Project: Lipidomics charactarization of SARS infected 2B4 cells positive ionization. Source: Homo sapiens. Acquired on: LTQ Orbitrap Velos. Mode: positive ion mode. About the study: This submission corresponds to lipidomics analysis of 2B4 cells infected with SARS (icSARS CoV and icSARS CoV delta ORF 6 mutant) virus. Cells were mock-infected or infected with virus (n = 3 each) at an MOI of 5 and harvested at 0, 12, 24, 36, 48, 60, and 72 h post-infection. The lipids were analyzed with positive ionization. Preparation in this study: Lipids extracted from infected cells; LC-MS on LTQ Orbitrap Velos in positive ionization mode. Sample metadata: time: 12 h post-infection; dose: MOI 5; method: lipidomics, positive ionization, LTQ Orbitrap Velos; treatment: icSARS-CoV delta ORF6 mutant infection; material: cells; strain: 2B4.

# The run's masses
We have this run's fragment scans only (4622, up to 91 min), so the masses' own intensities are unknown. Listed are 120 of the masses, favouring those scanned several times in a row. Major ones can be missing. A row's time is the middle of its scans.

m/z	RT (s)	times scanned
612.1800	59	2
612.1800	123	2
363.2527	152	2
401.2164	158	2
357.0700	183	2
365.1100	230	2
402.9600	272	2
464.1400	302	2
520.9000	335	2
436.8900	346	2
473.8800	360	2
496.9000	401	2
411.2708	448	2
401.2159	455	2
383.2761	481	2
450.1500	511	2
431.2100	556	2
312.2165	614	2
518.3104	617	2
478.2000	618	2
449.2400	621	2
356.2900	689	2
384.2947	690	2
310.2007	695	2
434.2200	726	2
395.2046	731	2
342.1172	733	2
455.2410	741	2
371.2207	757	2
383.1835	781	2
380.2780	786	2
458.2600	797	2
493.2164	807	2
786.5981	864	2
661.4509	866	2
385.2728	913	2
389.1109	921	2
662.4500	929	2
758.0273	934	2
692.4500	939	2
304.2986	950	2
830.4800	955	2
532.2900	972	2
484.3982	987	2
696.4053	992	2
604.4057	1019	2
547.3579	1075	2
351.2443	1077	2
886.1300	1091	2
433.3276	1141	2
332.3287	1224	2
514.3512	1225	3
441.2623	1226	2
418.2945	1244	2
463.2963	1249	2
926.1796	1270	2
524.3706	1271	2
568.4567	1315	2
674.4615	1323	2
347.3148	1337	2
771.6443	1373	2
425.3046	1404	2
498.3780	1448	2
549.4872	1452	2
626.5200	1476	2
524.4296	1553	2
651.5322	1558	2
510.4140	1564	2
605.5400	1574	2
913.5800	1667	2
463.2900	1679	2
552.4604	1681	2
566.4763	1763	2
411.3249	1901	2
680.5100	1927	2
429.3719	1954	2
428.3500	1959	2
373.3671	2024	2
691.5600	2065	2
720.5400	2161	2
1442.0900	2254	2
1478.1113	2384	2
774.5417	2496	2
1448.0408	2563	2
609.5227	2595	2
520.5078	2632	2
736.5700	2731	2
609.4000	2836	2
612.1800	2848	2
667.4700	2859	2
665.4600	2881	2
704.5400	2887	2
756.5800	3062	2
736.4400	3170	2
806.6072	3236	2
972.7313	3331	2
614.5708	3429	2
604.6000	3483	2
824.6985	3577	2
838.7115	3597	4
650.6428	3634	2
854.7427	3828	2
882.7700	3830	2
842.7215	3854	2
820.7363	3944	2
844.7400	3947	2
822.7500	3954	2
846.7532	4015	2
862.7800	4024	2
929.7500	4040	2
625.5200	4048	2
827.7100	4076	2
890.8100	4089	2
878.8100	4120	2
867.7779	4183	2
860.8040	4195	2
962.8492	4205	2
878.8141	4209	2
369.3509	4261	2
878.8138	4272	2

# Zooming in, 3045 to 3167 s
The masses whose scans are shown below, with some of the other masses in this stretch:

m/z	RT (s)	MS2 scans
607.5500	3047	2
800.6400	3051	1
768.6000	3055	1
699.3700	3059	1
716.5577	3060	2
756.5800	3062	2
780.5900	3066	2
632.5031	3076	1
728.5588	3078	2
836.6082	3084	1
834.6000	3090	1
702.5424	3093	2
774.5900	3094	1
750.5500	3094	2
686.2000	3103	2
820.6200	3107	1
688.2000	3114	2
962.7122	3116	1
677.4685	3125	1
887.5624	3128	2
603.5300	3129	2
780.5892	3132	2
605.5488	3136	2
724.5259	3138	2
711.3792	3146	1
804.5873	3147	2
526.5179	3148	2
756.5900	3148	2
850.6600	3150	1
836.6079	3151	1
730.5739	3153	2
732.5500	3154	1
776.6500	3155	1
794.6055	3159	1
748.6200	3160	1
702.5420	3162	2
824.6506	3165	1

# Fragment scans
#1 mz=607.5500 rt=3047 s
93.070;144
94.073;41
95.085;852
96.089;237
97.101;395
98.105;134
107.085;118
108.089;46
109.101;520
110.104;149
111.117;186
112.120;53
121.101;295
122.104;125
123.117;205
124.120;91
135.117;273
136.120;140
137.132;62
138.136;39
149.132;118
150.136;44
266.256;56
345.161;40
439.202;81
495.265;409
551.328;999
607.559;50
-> Fragments with one fitting formula: 149.132 C11H17+, 137.132 C10H17+, 135.117 C10H15+, 123.117 C9H15+, 121.101 C9H13+, 111.117 C8H15+, 109.101 C8H13+, 107.085 C8H11+, 97.101 C7H13+, 95.085 C7H11+, 93.070 C7H9+.

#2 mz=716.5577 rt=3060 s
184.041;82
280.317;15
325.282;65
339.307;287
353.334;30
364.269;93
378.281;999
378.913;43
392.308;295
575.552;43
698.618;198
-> Ion formula probably C40H79NO7P+. This scan alone may not settle the call.

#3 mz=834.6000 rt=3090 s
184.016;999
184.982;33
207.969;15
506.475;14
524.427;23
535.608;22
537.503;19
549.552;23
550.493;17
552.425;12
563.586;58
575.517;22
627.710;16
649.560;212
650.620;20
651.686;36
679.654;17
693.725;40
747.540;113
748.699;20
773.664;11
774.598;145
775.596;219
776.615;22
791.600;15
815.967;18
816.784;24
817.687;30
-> Tentatively the lipid PC 40:6 (C48H84NO8P, [M+H]+). (p = 0.58).
Peaks:
m/z 184.016 C7H7NO3P+

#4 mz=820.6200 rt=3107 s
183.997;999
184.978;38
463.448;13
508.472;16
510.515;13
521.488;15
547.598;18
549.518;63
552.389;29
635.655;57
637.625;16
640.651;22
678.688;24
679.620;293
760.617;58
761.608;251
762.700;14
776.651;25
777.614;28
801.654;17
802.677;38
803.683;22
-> Ion formula probably C48H87NO7P+. This scan alone may not settle the call. Some main peaks are unassigned, so the spectrum may be mixed.

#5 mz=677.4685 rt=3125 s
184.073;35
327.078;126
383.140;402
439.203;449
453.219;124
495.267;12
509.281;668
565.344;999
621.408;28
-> Ion formula probably C43H66O4P+. (p = 0.52).
Peaks:
m/z 565.344 C35H50O4P+
m/z 509.281 C31H42O4P+
m/z 453.219 C27H34O4P+
m/z 439.203 C26H32O4P+
m/z 383.140 C22H24O4P+
m/z 327.078 C18H16O4P+

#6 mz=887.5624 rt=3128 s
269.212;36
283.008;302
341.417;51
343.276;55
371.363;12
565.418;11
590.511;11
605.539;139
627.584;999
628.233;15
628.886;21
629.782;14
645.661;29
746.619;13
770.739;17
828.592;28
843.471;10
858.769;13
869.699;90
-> C45H85NaO13P+; most likely C45H85O13P as [M+Na]+. No structure assigned. (p = 0.93). Likely class: Glycerophospholipids. This scan alone may not settle the call.
Peaks:
m/z 283.008 C11H7O9+

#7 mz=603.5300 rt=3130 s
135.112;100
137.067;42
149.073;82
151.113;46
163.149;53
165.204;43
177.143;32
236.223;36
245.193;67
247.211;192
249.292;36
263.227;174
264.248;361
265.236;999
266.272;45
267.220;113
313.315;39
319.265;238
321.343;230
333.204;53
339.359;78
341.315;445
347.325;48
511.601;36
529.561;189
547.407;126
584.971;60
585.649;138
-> Ion formula C39H71O4+; adduct and structure open. This scan alone may not settle the call. Some main peaks are unassigned, so the spectrum may be mixed.

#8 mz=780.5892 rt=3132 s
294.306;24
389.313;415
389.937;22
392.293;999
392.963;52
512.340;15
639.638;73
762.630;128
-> Ion formula probably C45H83NO7P+.

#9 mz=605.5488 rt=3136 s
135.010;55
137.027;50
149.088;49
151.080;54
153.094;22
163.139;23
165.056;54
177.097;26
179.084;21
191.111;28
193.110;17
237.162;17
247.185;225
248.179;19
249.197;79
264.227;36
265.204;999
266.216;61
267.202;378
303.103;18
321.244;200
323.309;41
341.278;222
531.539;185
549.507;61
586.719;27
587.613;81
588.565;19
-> Ion formula C39H73O4+; adduct and structure open. This scan alone may not settle the call.

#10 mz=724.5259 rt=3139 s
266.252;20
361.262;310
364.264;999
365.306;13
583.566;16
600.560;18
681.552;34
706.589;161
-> Ion formula probably C41H75NO7P+. (p = 0.80). Likely class: Glycerophospholipids.
Peaks:
m/z 364.264 C25H34NO+
m/z 361.262 C22H35NO3+•

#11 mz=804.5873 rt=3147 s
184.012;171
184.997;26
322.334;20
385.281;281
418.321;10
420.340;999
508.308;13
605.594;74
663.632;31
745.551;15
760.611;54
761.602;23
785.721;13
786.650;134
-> Ion formula C47H83NO7P+; adduct and structure open. (p = 0.98) Likely class: Glycerophospholipids. This scan alone may not settle the call.

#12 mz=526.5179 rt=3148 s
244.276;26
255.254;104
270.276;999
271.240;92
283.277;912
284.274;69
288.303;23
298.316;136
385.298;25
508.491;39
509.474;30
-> Ion formula C33H68NO3+; adduct and structure open. This scan alone may not settle the call.

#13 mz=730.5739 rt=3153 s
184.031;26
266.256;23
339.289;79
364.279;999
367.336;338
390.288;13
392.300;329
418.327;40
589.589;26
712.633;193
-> Ion formula C41H81NO7P+; adduct and structure open. This scan alone may not settle the call.

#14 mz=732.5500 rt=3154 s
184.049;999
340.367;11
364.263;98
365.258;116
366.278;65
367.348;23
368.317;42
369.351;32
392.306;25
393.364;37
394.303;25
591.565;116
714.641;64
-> Ion formula probably C40H79NO8P+. This scan alone may not settle the call. (p = 0.61).
Peaks:
m/z 366.278 C25H36NO+
m/z 364.263 C25H34NO+

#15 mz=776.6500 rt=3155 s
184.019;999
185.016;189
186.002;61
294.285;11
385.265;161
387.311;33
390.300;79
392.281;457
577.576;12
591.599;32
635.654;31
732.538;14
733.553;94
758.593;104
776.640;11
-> Ion formula probably C44H91NO7P+. This scan alone may not settle the call. Some main peaks are unassigned, so the spectrum may be mixed.

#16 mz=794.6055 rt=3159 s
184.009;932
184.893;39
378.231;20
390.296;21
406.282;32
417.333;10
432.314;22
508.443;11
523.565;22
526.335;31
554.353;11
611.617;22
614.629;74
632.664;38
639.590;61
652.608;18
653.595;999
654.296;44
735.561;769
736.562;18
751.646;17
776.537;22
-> Ion formula probably C46H85NO7P+. This scan alone may not settle the call.

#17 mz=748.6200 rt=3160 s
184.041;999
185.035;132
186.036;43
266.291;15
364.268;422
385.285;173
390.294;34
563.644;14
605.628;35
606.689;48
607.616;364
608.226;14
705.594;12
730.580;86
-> Ion formula probably C42H87NO7P+. This scan alone may not settle the call.

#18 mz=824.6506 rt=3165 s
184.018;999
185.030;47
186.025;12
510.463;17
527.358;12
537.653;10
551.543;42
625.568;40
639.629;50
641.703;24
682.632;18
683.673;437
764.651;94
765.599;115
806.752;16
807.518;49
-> Ion formula probably C48H91NO7P+. This scan alone may not settle the call. Some main peaks are unassigned, so the spectrum may be mixed.

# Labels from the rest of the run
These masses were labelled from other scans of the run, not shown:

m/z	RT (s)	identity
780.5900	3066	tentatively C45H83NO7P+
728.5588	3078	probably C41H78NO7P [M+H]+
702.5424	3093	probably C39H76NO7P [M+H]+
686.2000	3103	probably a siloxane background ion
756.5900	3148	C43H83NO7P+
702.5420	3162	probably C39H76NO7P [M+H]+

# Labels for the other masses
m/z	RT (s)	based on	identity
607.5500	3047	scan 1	unlabelled
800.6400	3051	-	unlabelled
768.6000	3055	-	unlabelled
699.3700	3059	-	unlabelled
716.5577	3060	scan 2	tentatively C40H79NO7P+
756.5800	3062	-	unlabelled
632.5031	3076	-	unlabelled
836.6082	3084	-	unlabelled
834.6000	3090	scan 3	tentatively PC 40:6, C48H84NO8P [M+H]+
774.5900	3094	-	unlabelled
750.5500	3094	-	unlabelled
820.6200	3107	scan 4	tentatively C48H87NO7P+ (the spectrum may be mixed)
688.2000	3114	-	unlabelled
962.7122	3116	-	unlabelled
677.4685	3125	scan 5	tentatively C43H66O4P+
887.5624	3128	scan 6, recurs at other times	probably C45H85O13P [M+Na]+ (perhaps background, or a peak's tail)
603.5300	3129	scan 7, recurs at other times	probably C39H71O4+ (the spectrum may be mixed) (perhaps background, or a peak's tail)
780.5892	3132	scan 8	tentatively C45H83NO7P+
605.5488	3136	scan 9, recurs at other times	probably C39H73O4+ (perhaps background, or a peak's tail)
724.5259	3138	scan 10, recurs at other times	tentatively C41H75NO7P+ (perhaps background, or a peak's tail)
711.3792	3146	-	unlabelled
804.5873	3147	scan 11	probably C47H83NO7P+
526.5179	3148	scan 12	probably C33H68NO3+
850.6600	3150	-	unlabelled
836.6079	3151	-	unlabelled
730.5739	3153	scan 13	probably C41H81NO7P+
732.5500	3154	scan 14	tentatively C40H79NO8P+
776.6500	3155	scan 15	tentatively C44H91NO7P+ (the spectrum may be mixed)
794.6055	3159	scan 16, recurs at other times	tentatively C46H85NO7P+ (perhaps background, or a peak's tail)
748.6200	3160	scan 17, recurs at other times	tentatively C42H87NO7P+ (perhaps background, or a peak's tail)
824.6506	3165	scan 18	tentatively C48H91NO7P+ (the spectrum may be mixed)